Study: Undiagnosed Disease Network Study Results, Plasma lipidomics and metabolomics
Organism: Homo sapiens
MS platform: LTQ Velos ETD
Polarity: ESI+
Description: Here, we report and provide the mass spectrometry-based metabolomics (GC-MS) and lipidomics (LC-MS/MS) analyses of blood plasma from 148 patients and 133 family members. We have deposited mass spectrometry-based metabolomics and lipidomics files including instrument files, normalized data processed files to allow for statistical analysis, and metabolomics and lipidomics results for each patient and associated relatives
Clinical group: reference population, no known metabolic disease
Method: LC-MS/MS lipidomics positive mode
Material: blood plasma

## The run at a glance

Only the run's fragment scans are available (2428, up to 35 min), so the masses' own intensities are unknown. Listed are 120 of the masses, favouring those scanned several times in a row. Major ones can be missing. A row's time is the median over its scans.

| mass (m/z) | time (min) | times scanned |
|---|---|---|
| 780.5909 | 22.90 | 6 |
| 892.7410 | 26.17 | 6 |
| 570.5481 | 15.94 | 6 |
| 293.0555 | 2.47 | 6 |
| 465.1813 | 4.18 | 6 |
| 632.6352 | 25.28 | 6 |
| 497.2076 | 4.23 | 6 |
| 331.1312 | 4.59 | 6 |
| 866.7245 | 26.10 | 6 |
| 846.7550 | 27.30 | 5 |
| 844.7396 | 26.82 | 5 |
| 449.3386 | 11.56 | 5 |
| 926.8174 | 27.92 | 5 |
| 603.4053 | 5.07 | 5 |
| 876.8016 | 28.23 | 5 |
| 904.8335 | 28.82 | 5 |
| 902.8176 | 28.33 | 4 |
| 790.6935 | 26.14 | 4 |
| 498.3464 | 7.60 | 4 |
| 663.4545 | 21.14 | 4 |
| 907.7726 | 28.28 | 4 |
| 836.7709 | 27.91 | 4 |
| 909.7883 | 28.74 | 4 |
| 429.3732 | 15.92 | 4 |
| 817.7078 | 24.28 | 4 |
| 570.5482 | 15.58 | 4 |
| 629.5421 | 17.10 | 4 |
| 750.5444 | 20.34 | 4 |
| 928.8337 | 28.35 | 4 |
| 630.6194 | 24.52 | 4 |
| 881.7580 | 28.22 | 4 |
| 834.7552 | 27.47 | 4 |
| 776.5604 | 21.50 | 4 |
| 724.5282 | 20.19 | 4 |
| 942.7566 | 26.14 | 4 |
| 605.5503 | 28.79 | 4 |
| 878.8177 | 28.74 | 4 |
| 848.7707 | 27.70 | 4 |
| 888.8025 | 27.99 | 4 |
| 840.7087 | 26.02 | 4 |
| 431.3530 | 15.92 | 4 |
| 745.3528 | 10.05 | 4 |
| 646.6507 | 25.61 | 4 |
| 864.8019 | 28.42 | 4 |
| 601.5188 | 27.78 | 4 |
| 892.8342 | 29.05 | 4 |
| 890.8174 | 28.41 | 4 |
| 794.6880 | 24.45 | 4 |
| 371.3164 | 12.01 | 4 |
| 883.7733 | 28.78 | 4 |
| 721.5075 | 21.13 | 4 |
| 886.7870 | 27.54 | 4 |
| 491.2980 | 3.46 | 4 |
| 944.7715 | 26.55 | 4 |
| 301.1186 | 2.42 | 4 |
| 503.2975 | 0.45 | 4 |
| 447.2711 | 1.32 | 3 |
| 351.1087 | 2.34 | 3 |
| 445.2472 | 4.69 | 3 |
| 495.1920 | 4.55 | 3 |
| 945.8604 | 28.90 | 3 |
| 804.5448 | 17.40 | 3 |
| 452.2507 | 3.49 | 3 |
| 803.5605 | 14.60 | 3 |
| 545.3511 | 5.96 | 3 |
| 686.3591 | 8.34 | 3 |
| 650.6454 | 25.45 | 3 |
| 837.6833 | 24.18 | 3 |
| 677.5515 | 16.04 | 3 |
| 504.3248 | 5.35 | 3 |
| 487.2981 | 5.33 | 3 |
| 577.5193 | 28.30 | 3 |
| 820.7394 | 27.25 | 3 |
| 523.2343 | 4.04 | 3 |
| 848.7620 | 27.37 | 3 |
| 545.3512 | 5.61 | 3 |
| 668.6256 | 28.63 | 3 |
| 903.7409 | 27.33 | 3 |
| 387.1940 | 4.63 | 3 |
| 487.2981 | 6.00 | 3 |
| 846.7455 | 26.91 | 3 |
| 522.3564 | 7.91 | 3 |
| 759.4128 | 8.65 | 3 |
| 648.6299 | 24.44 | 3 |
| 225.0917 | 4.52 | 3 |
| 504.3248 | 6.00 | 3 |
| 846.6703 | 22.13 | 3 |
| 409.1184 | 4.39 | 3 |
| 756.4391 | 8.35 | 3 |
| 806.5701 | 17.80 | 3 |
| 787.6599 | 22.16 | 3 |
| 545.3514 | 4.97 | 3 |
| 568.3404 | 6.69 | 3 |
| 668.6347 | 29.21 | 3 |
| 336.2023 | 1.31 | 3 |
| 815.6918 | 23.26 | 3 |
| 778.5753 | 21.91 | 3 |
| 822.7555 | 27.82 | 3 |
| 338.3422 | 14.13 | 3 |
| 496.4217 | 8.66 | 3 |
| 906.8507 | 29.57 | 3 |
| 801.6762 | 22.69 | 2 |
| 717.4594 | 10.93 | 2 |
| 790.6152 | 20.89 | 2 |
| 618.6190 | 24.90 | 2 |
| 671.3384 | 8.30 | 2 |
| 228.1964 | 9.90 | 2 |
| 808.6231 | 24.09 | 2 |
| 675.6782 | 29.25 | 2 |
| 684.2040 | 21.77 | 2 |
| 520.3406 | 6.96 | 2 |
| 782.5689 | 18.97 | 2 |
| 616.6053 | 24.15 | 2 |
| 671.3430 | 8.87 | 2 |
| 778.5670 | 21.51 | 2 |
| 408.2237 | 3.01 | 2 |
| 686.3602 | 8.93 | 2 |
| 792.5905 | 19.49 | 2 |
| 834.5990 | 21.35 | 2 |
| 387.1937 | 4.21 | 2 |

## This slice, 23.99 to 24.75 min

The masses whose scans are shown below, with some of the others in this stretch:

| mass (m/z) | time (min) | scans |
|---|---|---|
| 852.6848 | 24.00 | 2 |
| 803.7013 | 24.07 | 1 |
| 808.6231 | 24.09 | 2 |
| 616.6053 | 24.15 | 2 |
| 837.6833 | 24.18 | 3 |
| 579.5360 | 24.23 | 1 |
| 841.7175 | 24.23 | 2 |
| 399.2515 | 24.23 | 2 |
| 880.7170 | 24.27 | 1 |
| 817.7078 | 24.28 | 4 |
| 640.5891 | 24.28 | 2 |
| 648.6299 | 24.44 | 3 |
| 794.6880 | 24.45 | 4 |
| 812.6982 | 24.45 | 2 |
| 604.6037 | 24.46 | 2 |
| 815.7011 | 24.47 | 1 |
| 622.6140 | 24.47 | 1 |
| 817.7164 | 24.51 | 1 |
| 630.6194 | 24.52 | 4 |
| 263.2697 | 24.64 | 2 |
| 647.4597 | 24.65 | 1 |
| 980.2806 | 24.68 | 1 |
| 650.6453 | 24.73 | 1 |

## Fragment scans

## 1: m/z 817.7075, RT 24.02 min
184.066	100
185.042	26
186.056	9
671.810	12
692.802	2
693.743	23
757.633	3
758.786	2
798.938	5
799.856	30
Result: Tentatively the lipid SM 42:1;O2 (C47H95N2O6P, [M+H]+). What was isolated is the M+2 isotope of that ion. Estimated probability 0.67.

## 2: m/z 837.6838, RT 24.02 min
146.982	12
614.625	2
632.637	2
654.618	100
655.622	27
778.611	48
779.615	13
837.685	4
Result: Likely formula C47H95N2O6P ([M+Na]+, ion C47H95N2NaO6P+). Estimated probability 0.99. Class: Sphingolipids.
Fragment ions: 837.685 = precursor; 778.611 = C44H86NNaO6P+ (loss of C3H9N); 146.982 = C2H5NaO4P+

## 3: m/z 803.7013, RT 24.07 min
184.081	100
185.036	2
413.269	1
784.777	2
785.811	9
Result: Ion formula probably C46H96N2O6P+.

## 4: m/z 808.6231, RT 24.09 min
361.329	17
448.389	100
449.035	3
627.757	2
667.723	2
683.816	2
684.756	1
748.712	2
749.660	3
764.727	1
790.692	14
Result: Ion formula C47H87NO7P+; adduct and structure open. A better scan would help confirm this.

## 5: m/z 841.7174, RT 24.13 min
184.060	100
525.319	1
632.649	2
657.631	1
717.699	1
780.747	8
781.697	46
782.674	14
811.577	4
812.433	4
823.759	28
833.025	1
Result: Ion formula probably C49H98N2O6P+. A better scan would help confirm this.

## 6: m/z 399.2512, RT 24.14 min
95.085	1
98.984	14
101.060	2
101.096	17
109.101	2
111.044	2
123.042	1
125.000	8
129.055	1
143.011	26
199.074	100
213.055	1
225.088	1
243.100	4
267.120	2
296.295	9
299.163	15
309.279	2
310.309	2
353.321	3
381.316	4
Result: Level 3: C18H39O7P | [M+H]+ | Tri(butoxyethyl)phosphate or isomer | CCCCOCCOP(=O)(OCCOCCCC)OCCOCCCC.
Fragment ions: 299.163 = C12H28O6P+; 243.100 = C8H20O6P+; 225.088 = C8H18O5P+; 199.074 = C6H16O5P+; 143.011 = C2H8O5P+; 125.000 = C2H6O4P+

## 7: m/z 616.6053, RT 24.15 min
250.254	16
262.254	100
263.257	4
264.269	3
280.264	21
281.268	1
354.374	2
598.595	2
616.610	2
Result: Ion formula C41H78NO2+; adduct and structure open. Estimated probability 0.99.
Fragment ions: 616.610 = precursor; 280.264 = C18H34NO+; 262.254 = C18H32N+; 250.254 = C17H32N+

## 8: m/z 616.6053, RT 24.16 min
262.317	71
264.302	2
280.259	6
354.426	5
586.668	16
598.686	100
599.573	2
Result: Ion formula C41H78NO2+; adduct and structure open. A better scan would help confirm this. Some main peaks are unassigned, so the spectrum may be mixed.

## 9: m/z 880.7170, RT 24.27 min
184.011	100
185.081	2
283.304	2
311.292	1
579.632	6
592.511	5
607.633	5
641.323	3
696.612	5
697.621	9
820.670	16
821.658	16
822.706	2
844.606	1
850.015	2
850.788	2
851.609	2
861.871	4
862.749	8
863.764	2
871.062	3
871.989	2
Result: Ion formula C52H99NO7P+; adduct and structure open. A better scan would help confirm this.

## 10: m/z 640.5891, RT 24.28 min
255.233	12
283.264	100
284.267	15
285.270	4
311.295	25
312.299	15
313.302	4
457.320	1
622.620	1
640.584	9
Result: Ion formula probably C39H78NO5+.
Fragment ions: 640.584 = precursor; 311.295 = C20H39O2+; 283.264 = C18H35O2+; 255.233 = C16H31O2+

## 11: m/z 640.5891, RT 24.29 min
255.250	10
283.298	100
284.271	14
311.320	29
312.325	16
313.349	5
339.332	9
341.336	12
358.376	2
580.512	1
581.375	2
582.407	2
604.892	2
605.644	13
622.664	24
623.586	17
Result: Ion formula C39H78NO5+; adduct and structure open. A better scan would help confirm this.

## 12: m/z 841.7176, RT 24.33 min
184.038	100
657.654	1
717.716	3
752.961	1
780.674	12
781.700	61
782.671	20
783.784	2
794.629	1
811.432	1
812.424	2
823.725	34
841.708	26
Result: Ion formula probably C49H98N2O6P+. A better scan would help confirm this.

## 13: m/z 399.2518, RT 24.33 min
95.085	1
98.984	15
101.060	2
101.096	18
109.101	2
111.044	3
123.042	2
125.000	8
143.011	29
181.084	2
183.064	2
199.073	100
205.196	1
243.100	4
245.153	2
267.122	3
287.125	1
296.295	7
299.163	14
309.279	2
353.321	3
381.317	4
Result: Level 3: C18H39O7P | [M+H]+ | Tri(butoxyethyl)phosphate or isomer | CCCCOCCOP(=O)(OCCOCCCC)OCCOCCCC.
Fragment ions: 299.163 = C12H28O6P+; 243.100 = C8H20O6P+; 199.073 = C6H16O5P+; 143.011 = C2H8O5P+; 125.000 = C2H6O4P+

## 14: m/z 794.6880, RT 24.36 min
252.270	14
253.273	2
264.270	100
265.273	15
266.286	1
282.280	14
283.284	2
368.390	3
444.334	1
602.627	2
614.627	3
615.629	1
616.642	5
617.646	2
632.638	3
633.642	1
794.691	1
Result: Likely formula C48H93NO8 ([M+H-H2O]+, ion C48H92NO7+). Estimated probability 0.99. Class: Sphingolipids.
Fragment ions: 794.691 = precursor; 616.642 = C42H82NO+; 282.280 = C18H36NO+; 264.270 = C18H34N+; 252.270 = C17H34N+

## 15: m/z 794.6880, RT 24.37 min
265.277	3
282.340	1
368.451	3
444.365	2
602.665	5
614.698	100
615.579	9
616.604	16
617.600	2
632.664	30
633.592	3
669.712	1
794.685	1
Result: Ion formula C48H92NO7+; adduct and structure open. A better scan would help confirm this.

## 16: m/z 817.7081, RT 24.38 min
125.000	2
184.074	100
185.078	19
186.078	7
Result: Tentatively the lipid SM 42:1;O2 (C47H95N2O6P, [M+H]+). What was isolated is the M+2 isotope of that ion. Estimated probability 0.52.

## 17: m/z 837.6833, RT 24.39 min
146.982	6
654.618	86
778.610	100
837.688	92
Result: Likely the lipid SM 42:1;O2 (C47H95N2O6P, [M+Na]+). Estimated probability 0.78.
Fragment ions: 837.688 = precursor; 778.610 = C44H86NNaO6P+ (loss of C3H9N); 146.982 = C2H5NaO4P+

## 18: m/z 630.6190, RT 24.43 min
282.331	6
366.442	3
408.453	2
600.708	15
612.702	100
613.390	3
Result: Ion formula C42H80NO2+; adduct and structure open. A better scan would help confirm this. Some main peaks are unassigned, so the spectrum may be mixed.

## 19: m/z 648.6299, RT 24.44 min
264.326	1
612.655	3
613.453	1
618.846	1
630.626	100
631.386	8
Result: Ion formula probably C42H82NO3+.

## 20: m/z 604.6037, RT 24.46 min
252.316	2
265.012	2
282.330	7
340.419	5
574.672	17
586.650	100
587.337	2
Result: Ion formula C40H78NO2+; adduct and structure open. A better scan would help confirm this. Some main peaks are unassigned, so the spectrum may be mixed.

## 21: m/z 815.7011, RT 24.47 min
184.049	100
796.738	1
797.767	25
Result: Likely the lipid SM 42:1;O2 (C47H95N2O6P, [M+H]+). Estimated probability 0.76.

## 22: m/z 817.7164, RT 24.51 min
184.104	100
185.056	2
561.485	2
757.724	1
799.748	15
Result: Ion formula probably C47H98N2O6P+. A better scan would help confirm this. Some main peaks are unassigned, so the spectrum may be mixed.

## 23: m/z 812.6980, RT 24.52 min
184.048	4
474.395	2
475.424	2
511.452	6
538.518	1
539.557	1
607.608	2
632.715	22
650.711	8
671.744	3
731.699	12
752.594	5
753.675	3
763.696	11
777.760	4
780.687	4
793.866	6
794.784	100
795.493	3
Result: Ion formula probably C48H94NO8+. A better scan would help confirm this. Some main peaks are unassigned, so the spectrum may be mixed.

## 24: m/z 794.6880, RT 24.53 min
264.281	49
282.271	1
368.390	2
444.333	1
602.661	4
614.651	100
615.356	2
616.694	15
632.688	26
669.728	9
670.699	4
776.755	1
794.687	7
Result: Ion formula C48H92NO7+; adduct and structure open. A better scan would help confirm this.

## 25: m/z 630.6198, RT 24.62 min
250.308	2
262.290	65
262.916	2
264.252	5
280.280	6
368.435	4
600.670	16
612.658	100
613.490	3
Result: Ion formula C42H80NO2+; adduct and structure open. A better scan would help confirm this. Some main peaks are unassigned, so the spectrum may be mixed.

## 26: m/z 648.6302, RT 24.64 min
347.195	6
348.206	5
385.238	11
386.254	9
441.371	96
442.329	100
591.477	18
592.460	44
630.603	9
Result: Ion formula probably C42H82NO3+. A better scan would help confirm this.

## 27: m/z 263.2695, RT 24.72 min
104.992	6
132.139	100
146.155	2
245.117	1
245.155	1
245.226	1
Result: Ion formula probably C14H35N2O2+. Estimated probability 0.74.
Fragment ions: 132.139 = C7H18NO+

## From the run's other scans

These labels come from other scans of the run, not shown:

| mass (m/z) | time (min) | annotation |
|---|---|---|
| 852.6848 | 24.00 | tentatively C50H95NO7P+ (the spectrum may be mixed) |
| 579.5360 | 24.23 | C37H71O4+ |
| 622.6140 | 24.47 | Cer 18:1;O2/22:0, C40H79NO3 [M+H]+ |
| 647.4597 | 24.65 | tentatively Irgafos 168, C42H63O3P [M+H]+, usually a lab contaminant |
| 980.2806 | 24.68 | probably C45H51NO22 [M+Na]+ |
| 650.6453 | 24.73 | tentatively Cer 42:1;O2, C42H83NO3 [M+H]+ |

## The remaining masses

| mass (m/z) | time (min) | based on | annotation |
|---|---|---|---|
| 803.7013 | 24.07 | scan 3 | tentatively C46H96N2O6P+ |
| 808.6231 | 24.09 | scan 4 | probably C47H87NO7P+ |
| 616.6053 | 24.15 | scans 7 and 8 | C41H78NO2+ |
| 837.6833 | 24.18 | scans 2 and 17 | likely SM 42:1;O2, C47H95N2O6P [M+Na]+ |
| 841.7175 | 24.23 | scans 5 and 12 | tentatively C49H98N2O6P+ |
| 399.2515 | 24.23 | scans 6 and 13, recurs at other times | tentatively Tri(butoxyethyl)phosphate or an isomer, C18H39O7P [M+H]+, usually a lab contaminant (perhaps background, or a peak's tail) |
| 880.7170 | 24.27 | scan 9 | probably C52H99NO7P+ |
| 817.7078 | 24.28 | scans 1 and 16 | perhaps an isotope peak of C47H96N2O6P+ |
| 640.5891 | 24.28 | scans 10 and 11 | tentatively C39H78NO5+ |
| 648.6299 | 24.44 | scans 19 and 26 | tentatively C42H82NO3+ |
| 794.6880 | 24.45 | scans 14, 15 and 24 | probably C48H93NO8 [M+H-H2O]+ |
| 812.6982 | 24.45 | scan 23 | tentatively C48H94NO8+ (the spectrum may be mixed) |
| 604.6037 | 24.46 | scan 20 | probably C40H78NO2+ (the spectrum may be mixed) |
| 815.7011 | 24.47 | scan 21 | likely SM 42:1;O2, C47H95N2O6P [M+H]+ |
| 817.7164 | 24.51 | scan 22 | tentatively C47H98N2O6P+ (the spectrum may be mixed) |
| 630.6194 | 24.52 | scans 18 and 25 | probably C42H80NO2+ (the spectrum may be mixed) |
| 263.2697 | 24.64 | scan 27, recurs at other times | tentatively C14H35N2O2+ (perhaps background, or a peak's tail) |